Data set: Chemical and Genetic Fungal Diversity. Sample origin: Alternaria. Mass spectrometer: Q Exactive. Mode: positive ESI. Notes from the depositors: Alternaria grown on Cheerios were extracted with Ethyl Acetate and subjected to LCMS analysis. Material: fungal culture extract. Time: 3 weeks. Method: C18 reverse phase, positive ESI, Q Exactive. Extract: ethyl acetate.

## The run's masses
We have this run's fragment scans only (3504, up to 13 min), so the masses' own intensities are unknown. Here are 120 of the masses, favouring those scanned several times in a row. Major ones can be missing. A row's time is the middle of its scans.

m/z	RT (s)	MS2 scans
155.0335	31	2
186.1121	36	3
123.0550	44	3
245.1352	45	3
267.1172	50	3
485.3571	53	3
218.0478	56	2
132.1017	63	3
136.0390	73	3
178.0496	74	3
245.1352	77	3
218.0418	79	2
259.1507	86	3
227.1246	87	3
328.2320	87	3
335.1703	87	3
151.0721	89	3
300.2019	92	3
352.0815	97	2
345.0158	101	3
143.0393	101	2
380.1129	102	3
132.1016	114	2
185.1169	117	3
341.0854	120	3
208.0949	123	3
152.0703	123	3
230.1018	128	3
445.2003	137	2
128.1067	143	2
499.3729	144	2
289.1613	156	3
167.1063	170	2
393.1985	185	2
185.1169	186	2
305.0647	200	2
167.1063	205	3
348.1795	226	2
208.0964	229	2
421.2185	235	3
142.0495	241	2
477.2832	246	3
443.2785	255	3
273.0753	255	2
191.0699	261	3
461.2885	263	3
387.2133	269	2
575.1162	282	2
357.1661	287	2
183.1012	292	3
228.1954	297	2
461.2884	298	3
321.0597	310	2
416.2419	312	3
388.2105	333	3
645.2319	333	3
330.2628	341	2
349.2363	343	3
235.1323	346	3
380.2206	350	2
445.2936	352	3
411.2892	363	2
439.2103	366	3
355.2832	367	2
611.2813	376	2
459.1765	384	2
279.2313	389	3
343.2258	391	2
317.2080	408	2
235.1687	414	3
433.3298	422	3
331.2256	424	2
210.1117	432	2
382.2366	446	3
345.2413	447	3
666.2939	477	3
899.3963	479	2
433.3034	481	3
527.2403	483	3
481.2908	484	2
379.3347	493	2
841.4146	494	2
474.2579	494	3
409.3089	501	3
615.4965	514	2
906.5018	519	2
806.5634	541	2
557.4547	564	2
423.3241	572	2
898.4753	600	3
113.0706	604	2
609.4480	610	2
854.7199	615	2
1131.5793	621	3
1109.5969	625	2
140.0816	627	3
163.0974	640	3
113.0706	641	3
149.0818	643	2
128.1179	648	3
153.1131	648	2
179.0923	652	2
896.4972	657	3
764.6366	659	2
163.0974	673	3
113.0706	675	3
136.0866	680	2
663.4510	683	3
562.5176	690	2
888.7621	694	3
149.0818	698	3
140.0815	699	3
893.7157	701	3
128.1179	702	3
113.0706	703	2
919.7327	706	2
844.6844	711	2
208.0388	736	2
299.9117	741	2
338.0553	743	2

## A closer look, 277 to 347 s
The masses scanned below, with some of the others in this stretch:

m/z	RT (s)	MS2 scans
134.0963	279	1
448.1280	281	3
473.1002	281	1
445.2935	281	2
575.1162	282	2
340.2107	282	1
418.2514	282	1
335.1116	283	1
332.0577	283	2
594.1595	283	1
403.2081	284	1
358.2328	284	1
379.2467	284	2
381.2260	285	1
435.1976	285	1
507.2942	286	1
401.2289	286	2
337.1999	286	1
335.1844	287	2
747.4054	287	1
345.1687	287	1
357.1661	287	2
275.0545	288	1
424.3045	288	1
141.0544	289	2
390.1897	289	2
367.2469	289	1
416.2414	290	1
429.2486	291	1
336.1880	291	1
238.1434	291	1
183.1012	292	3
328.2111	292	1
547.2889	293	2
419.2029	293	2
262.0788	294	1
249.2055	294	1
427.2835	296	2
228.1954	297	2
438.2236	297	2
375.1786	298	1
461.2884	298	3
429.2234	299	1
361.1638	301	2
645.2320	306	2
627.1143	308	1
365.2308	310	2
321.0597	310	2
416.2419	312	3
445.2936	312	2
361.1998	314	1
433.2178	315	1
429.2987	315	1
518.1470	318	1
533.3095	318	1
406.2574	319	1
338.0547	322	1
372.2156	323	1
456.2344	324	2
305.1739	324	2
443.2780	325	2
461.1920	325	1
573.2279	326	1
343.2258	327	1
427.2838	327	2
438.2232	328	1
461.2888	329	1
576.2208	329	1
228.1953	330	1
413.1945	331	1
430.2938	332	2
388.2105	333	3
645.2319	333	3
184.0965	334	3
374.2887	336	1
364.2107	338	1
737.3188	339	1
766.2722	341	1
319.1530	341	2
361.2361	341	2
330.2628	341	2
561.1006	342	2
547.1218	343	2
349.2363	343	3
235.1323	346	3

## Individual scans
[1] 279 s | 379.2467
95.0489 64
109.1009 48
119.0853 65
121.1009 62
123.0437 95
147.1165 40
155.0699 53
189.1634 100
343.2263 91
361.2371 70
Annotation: Ion formula C22H35O5+; adduct and structure open. (p = 1.00). Likely class: Prenol lipids.
Peak formulas, by exact mass: 361.2371 C22H33O4+; 343.2263 C22H31O3+; 189.1634 C14H21+; 155.0699 C8H11O3+; 147.1165 C11H15+; 123.0437 C7H7O2+; 121.1009 C9H13+; 119.0853 C9H11+; 109.1009 C8H13+; 95.0489 C6H7O+

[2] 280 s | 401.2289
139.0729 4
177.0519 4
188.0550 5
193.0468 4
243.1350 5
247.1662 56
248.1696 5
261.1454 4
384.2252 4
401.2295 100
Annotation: Likely formula C22H34O5 ([M+Na]+, ion C22H34NaO5+). (p = 0.95).
Peak formulas, by exact mass: 401.2295 precursor; 261.1454 C14H22NaO3+; 247.1662 C14H24NaO2+; 243.1350 C14H20NaO2+; 193.0468 C8H10NaO4+; 177.0519 C8H10NaO3+; 139.0729 C6H12NaO2+

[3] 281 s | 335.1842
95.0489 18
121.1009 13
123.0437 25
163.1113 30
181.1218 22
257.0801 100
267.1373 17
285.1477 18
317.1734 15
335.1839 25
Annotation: Likely formula C19H26O5 ([M+H]+, ion C19H27O5+). (p = 0.75).
Peak formulas, by exact mass: 335.1839 precursor; 317.1734 C19H25O4+; 285.1477 C18H21O3+; 267.1373 C18H19O2+; 181.1218 C11H17O2+; 163.1113 C11H15O+; 123.0437 C7H7O2+; 121.1009 C9H13+; 95.0489 C6H7O+

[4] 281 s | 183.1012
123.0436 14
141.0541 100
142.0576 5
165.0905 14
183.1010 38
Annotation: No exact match. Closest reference: 2-Methyl-5-(prop-1-en-2-yl)cyclohex-3-enone, C=C(C)C1C=CC(C)C(=O)C1 ([M+H]+ 151.1117), shifted by +31.9898 (+O2). 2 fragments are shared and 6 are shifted. Ion C10H15O3+, neutral C10H14O3. Reads as two more oxygens. Treat the relationship as a lead only.
Peak formulas, by exact mass: 183.1010 precursor; 165.0905 C10H13O2+; 141.0541 C7H9O3+; 123.0436 C7H7O2+

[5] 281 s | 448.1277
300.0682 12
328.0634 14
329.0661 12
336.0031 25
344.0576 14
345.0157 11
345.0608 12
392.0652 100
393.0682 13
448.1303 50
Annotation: Likely iron adduct ion: FeC14H34NO9S+. (p = 0.62)

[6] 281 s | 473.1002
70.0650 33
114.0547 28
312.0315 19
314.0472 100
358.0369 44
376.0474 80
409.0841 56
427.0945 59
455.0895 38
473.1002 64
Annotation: Likely formula C22H20N2O8S ([M+H]+, ion C22H21N2O8S+). (p = 0.81).
Peak formulas, by exact mass: 473.1002 precursor; 455.0895 C22H19N2O7S+; 427.0945 C21H19N2O6S+; 409.0841 C21H17N2O5S+; 376.0474 C17H14NO7S+; 358.0369 C17H12NO6S+; 314.0472 C16H12NO4S+; 312.0315 C16H10NO4S+; 114.0547 C5H8NO2+; 70.0650 C4H8N+

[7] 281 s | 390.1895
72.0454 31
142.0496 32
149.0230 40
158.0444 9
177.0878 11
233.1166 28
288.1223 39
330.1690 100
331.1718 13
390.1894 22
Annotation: Likely formula C21H27NO6 ([M+H]+, ion C21H28NO6+). (p = 0.90).
Peak formulas, by exact mass: 390.1894 precursor; 330.1690 C19H24NO4+; 288.1223 C16H18NO4+; 233.1166 C14H17O3+; 158.0444 C6H8NO4+; 149.0230 C8H5O3+; 142.0496 C6H8NO3+

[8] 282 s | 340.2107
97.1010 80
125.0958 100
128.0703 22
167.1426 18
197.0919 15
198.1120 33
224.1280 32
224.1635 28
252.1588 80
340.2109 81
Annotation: Ion formula C18H30NO5+; adduct and structure open. (p = 0.97).
Peak formulas, by exact mass: 340.2109 precursor; 252.1588 C14H22NO3+; 224.1635 C13H22NO2+; 224.1280 C12H18NO3+; 198.1120 C10H16NO3+; 167.1426 C11H19O+; 128.0703 C6H10NO2+; 125.0958 C8H13O+; 97.1010 C7H13+

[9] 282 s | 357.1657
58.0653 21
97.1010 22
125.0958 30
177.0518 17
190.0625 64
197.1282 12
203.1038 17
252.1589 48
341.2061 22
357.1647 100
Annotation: Elutes with scan 3, and the two masses fit one molecule, C19H26O5, as [M+H]+ there and [M+Na]+ here. Going by this scan only: Fragments with one fitting formula: 125.0958 C8H13O+, 97.1010 C7H13+, 58.0653 C3H8N+. Candidate ion formulas, none certain: C16H25N2O7+, score 0.30. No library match.

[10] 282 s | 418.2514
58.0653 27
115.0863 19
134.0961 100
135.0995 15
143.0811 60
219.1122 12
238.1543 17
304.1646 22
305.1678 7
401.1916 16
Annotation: Tentative composition C22H33N4O4+. What was isolated is the M+1 isotope of that ion. (p = 0.52)

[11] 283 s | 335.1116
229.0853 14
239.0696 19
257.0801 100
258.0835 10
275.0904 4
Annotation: Ion formula C17H19O7+; adduct and structure open. (p = 1.00).
Peak formulas, by exact mass: 275.0904 C15H15O5+; 257.0801 C15H13O4+; 239.0696 C15H11O3+; 229.0853 C14H13O3+

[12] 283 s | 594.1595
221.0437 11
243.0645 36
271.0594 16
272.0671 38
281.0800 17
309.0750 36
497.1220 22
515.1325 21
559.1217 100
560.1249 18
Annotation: Likely formula C30H24O12 ([M+NH4]+, ion C30H28NO12+). (p = 0.97).
Peak formulas, by exact mass: 559.1217 C30H23O11+; 515.1325 C29H23O9+; 497.1220 C29H21O8+; 309.0750 C18H13O5+; 281.0800 C17H13O4+; 272.0671 C15H12O5+•; 271.0594 C15H11O5+; 243.0645 C14H11O4+; 221.0437 C11H9O5+
Structure candidates for C30H24O12 [M+NH4]+, most likely first: COc1cc(O)c2c(c1)C1=C(c3c(O)c(O)cc(C)c3-c3cc(OC)cc(O)c3C(=O)O)C(=O)C(O)=CC1(C)OC2=O: 0.20; COc1cc(O)c2c(c1)C1=CC(=O)C3(O)Oc4c(O)cc(C)c(-c5cc(OC)cc(O)c5C(=O)O)c4C3C1(C)OC2=O (in silico): 0.03; not listed: 0.77

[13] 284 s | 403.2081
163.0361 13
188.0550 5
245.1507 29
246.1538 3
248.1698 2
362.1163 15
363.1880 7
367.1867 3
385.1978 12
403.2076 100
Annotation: Likely formula C21H32O6 ([M+Na]+, ion C21H32NaO6+). (p = 0.93).
Peak formulas, by exact mass: 403.2076 precursor; 385.1978 C21H30NaO5+; 245.1507 C14H22NaO2+; 163.0361 C7H8NaO3+

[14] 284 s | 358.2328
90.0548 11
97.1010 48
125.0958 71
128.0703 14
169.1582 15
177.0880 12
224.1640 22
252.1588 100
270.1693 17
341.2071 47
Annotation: Likely formula C17H28N2O5 ([M+NH4]+, ion C17H32N3O5+). (p = 0.83). Likely class: Carboxylic acids and derivatives.
Peak formulas, by exact mass: 341.2071 C17H29N2O5+; 270.1693 C14H24NO4+; 252.1588 C14H22NO3+; 224.1640 C13H22NO2+; 169.1582 C11H21O+; 128.0703 C6H10NO2+; 125.0958 C8H13O+; 97.1010 C7H13+; 90.0548 C3H8NO2+

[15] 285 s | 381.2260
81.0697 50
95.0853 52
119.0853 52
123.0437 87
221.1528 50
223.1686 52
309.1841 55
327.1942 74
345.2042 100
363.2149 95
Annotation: Elutes with scan 13, and together they fit one molecule, C21H32O6, as [M+Na]+ there and [M+H]+ here. That would make the ion C21H33O6+.
Peak formulas, by exact mass: 363.2149 C21H31O5+; 345.2042 C21H29O4+; 327.1942 C21H27O3+; 309.1841 C21H25O2+; 223.1686 C14H23O2+; 221.1528 C14H21O2+; 123.0437 C7H7O2+; 119.0853 C9H11+; 95.0853 C7H11+; 81.0697 C6H9+

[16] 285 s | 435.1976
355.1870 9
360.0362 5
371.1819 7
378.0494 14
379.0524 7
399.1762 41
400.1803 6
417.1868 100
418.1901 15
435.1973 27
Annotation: Likely formula C21H32O8 ([M+Na]+, ion C21H32NaO8+). (p = 0.95).
Peak formulas, by exact mass: 435.1973 precursor; 417.1868 C21H30NaO7+; 371.1819 C20H28NaO5+; 355.1870 C20H28NaO4+

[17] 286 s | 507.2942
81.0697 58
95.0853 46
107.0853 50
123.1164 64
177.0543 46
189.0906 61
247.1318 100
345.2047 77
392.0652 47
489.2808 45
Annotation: Precursor ion composition C28H43O8+; no structure assigned.
Peak formulas, by exact mass: 345.2047 C21H29O4+; 247.1318 C15H19O3+; 189.0906 C12H13O2+; 177.0543 C10H9O3+; 123.1164 C9H15+; 107.0853 C8H11+; 95.0853 C7H11+; 81.0697 C6H9+

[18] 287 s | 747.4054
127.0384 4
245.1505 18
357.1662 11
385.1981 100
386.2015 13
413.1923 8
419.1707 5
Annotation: Ion formula C42H60NaO10+; adduct and structure open. (p = 0.97). Likely class: Naphthopyrans.
Peak formulas, by exact mass: 413.1923 C22H30NaO6+; 385.1981 C21H30NaO5+; 357.1662 C19H26NaO5+; 245.1505 C14H22NaO2+; 127.0384 C6H7O3+

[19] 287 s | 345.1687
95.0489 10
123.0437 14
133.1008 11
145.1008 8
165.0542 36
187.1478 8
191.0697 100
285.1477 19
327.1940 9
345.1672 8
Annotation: Ion formula C20H25O5+; adduct and structure open. (p = 1.00).
Peak formulas, by exact mass: 345.1672 precursor; 285.1477 C18H21O3+; 191.0697 C11H11O3+; 187.1478 C14H19+; 165.0542 C9H9O3+; 145.1008 C11H13+; 133.1008 C10H13+; 123.0437 C7H7O2+; 95.0489 C6H7O+

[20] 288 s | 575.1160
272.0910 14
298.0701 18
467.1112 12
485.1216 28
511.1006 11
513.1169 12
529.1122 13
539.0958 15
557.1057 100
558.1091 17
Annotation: Likely formula C30H22O12 ([M+H]+, ion C30H23O12+). (p = 0.97).
Peak formulas, by exact mass: 557.1057 C30H21O11+; 539.0958 C30H19O10+; 529.1122 C29H21O10+; 513.1169 C29H21O9+; 511.1006 C29H19O9+; 485.1216 C28H21O8+; 467.1112 C28H19O7+

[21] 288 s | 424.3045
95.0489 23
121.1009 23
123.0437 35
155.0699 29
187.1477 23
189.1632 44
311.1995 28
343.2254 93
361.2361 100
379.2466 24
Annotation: Likely formula C24H38O5 ([M+NH4]+, ion C24H42NO5+). (p = 0.97). Likely class: Prenol lipids.
Peak formulas, by exact mass: 379.2466 C22H35O5+; 361.2361 C22H33O4+; 343.2254 C22H31O3+; 311.1995 C21H27O2+; 189.1632 C14H21+; 187.1477 C14H19+; 155.0699 C8H11O3+; 123.0437 C7H7O2+; 121.1009 C9H13+; 95.0489 C6H7O+

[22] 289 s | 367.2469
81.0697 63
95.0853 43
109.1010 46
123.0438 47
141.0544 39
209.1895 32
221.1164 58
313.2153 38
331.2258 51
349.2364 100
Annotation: Ion formula C21H35O5+; adduct and structure open. (p = 1.00). Likely class: Prenol lipids.
Peak formulas, by exact mass: 349.2364 C21H33O4+; 331.2258 C21H31O3+; 313.2153 C21H29O2+; 221.1164 C13H17O3+; 209.1895 C14H25O+; 141.0544 C7H9O3+; 123.0438 C7H7O2+; 109.1010 C8H13+; 95.0853 C7H11+; 81.0697 C6H9+

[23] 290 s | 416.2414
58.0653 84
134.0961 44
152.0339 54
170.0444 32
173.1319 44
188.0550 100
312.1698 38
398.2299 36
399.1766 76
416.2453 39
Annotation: Likely formula C24H33NO5 ([M+H]+, ion C24H34NO5+). (p = 0.93).
Peak formulas, by exact mass: 416.2453 precursor; 188.0550 C7H10NO5+; 173.1319 C13H17+; 170.0444 C7H8NO4+; 152.0339 C7H6NO3+; 134.0961 C9H12N+; 58.0653 C3H8N+

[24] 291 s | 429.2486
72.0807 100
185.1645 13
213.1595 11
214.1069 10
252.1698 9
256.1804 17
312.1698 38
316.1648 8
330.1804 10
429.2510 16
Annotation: Ion formula C23H33N4O4+; adduct and structure open. (p = 0.93).
Peak formulas, by exact mass: 429.2510 precursor; 330.1804 C18H24N3O3+; 316.1648 C17H22N3O3+; 312.1698 C18H22N3O2+; 256.1804 C16H22N3+; 252.1698 C13H22N3O2+; 214.1069 C10H16NO4+; 213.1595 C11H21N2O2+; 185.1645 C10H21N2O+; 72.0807 C4H10N+

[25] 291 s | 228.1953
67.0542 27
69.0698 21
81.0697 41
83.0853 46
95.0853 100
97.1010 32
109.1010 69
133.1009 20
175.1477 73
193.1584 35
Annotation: Ion formula C13H26NO2+; adduct and structure open. (p = 1.00). Likely class: Fatty Acyls.
Peak formulas, by exact mass: 193.1584 C13H21O+; 175.1477 C13H19+; 133.1009 C10H13+; 109.1010 C8H13+; 97.1010 C7H13+; 95.0853 C7H11+; 83.0853 C6H11+; 81.0697 C6H9+; 69.0698 C5H9+; 67.0542 C5H7+

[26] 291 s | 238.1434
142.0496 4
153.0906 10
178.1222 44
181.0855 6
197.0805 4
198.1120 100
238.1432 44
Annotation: Ion formula C13H20NO3+; adduct and structure open. (p = 1.00).
Peak formulas, by exact mass: 238.1432 precursor; 198.1120 C10H16NO3+; 181.0855 C10H13O3+; 178.1222 C11H16NO+; 153.0906 C9H13O2+; 142.0496 C6H8NO3+

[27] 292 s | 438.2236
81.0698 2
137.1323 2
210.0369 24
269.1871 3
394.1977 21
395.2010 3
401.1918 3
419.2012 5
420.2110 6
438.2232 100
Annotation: Likely formula C24H33NO5 ([M+Na]+, ion C24H33NNaO5+). (p = 0.94).
Peak formulas, by exact mass: 438.2232 precursor; 394.1977 C22H29NNaO4+; 269.1871 C17H26NaO+; 210.0369 C7H9NNaO5+; 137.1323 C10H17+; 81.0698 C6H9+

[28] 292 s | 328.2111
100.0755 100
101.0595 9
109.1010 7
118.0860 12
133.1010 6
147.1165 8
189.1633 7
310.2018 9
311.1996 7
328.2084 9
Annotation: Ion formula C17H30NO5+; adduct and structure open. (p = 0.98).
Peak formulas, by exact mass: 328.2084 precursor; 189.1633 C14H21+; 147.1165 C11H15+; 133.1010 C10H13+; 118.0860 C5H12NO2+; 109.1010 C8H13+; 101.0595 C5H9O2+; 100.0755 C5H10NO+

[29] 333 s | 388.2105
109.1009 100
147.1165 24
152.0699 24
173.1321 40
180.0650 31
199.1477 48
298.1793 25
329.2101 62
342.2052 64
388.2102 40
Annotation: Ion formula C22H30NO5+; adduct and structure open. (p = 1.00).
Peak formulas, by exact mass: 388.2102 precursor; 342.2052 C21H28NO3+; 329.2101 C21H29O3+; 298.1793 C19H24NO2+; 199.1477 C15H19+; 180.0650 C9H10NO3+; 173.1321 C13H17+; 152.0699 C8H10NO2+; 147.1165 C11H15+; 109.1009 C8H13+

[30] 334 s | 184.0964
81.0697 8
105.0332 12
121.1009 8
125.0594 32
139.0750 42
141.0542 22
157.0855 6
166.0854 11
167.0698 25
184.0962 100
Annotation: Likely formula C9H13NO3 ([M+H]+, ion C9H14NO3+). (p = 0.92).
Peak formulas, by exact mass: 184.0962 precursor; 167.0698 C9H11O3+; 166.0854 C9H12NO2+; 157.0855 C8H13O3+; 141.0542 C7H9O3+; 139.0750 C8H11O2+; 125.0594 C7H9O2+; 105.0332 C7H5O+; 81.0697 C6H9+
Structure candidates for C9H13NO3 [M+H]+, most likely first: 3-Aipta, CC(=O)C1=C(O)C(C(C)C)NC1=O: 0.20; not listed: 0.80

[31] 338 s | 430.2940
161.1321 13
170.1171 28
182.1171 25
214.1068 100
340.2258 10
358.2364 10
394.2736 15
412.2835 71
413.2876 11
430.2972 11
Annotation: [M+H]+ of C26H39NO4; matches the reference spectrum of CCC(C)c1c(O)c(C(=O)C2C3C(C)CC(C)CC3C=CC2C2(C)OC2C)c(O)n1C.
Peak formulas, by exact mass: 430.2972 precursor; 412.2835 C26H38NO3+; 394.2736 C26H36NO2+; 358.2364 C22H32NO3+ from *C1C=CC2CC(C)CC(C)C2C1C(=O)c1c(O)c(C(C)CC)n(C)c1O; 340.2258 C22H30NO2+; 214.1068 C10H16NO4+; 182.1171 C10H16NO2+; 170.1171 C9H16NO2+ from *c1c(O)c(C(C)CC)n(C)c1O; 161.1321 C12H17+

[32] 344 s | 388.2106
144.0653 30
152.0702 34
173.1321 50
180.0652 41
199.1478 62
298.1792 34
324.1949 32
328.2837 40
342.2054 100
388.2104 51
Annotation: Likely formula C22H29NO5 ([M+H]+, ion C22H30NO5+). (p = 0.92).
Peak formulas, by exact mass: 388.2104 precursor; 342.2054 C21H28NO3+; 324.1949 C21H26NO2+; 298.1792 C19H24NO2+; 199.1478 C15H19+; 180.0652 C9H10NO3+; 173.1321 C13H17+; 152.0702 C8H10NO2+; 144.0653 C6H10NO3+

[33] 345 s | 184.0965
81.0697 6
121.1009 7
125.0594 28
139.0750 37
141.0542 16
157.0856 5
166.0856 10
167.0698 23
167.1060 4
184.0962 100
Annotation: Likely formula C9H13NO3 ([M+H]+, ion C9H14NO3+). (p = 0.92).
Peak formulas, by exact mass: 184.0962 precursor; 167.0698 C9H11O3+; 166.0856 C9H12NO2+; 157.0856 C8H13O3+; 141.0542 C7H9O3+; 139.0750 C8H11O2+; 125.0594 C7H9O2+; 81.0697 C6H9+
Structure candidates for C9H13NO3 [M+H]+, most likely first: 3-Aipta, CC(=O)C1=C(O)C(C(C)C)NC1=O: 0.20; not listed: 0.80

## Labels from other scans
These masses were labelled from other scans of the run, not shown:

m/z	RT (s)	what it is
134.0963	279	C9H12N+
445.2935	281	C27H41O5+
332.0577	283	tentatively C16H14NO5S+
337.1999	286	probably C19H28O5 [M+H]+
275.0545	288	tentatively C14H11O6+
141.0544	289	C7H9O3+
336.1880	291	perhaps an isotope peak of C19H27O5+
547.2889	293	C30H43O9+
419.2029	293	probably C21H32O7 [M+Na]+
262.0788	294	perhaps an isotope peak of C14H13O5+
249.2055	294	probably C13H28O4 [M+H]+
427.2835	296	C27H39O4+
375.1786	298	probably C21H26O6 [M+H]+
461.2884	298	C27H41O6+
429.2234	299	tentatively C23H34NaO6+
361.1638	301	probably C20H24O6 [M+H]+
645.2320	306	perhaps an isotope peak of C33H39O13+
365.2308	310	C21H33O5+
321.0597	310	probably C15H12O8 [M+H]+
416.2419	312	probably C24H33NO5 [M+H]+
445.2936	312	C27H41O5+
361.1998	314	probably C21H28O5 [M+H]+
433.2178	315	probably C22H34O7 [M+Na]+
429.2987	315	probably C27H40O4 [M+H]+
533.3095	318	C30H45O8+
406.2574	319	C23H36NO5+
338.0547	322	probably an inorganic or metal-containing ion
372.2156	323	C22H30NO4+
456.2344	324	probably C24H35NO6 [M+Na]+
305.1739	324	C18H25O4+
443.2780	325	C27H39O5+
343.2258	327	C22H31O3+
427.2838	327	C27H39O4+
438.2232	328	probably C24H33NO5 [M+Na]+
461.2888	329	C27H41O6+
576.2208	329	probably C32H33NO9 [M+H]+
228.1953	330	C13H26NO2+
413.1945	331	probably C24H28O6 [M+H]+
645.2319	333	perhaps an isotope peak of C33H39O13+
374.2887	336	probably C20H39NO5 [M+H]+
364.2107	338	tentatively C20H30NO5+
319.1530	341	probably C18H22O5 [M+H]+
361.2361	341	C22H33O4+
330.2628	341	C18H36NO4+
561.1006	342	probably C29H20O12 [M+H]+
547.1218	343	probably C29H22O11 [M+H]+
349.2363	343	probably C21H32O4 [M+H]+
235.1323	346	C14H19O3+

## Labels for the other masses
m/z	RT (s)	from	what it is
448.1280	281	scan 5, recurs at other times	probably an iron adduct ion (perhaps background, or a peak's tail)
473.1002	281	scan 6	probably C22H20N2O8S [M+H]+
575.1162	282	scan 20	probably C30H22O12 [M+H]+
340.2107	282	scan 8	C18H30NO5+
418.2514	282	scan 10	perhaps an isotope peak of C22H33N4O4+
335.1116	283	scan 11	C17H19O7+
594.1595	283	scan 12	probably C30H24O12 [M+NH4]+
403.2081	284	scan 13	probably C21H32O6 [M+Na]+
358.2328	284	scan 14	probably C17H28N2O5 [M+NH4]+
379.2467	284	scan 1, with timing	probably [M+H]+ of the molecule that gives 401.2289 (C22H34O5)
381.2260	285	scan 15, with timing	probably [M+H]+ of the molecule that gives 403.2081 (C21H32O6)
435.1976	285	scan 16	probably C21H32O8 [M+Na]+
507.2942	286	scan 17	C28H43O8+
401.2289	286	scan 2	probably C22H34O5 [M+Na]+
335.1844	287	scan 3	probably C19H26O5 [M+H]+
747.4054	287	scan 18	C42H60NaO10+
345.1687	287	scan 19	C20H25O5+
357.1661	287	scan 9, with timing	probably [M+Na]+ of the molecule that gives 335.1844 (C19H26O5)
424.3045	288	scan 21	probably C24H38O5 [M+NH4]+
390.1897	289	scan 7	probably C21H27NO6 [M+H]+
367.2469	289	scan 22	C21H35O5+
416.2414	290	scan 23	probably C24H33NO5 [M+H]+
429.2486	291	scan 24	C23H33N4O4+
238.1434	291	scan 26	C13H20NO3+
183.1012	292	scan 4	probably C10H14O3 [M+H]+
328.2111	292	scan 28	C17H30NO5+
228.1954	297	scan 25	C13H26NO2+
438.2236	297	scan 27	probably C24H33NO5 [M+Na]+
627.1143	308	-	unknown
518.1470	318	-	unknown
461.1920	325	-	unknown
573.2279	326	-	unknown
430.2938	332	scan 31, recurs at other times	putatively CCC(C)c1c(O)c(C(=O)C2C3C(C)CC(C)CC3C=CC2C2(C)OC2C)c(O)n1C, C26H39NO4 [M+H]+ (perhaps background, or a peak's tail)
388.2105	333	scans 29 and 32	probably C22H29NO5 [M+H]+
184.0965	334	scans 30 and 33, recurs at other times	probably C9H13NO3 [M+H]+ (perhaps background, or a peak's tail)
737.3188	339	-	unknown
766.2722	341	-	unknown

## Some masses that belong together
- At 284 s, 2 masses probably come from one molecule, C21H32O6: 403.2081 [M+Na]+ and 381.2260 [M+H]+.
- At 286 s, 2 masses probably come from one molecule, C22H34O5: 401.2289 [M+Na]+ and 379.2467 [M+H]+.
- At 287 s, 2 masses probably come from one molecule, C19H26O5: 335.1844 [M+H]+ and 357.1661 [M+Na]+.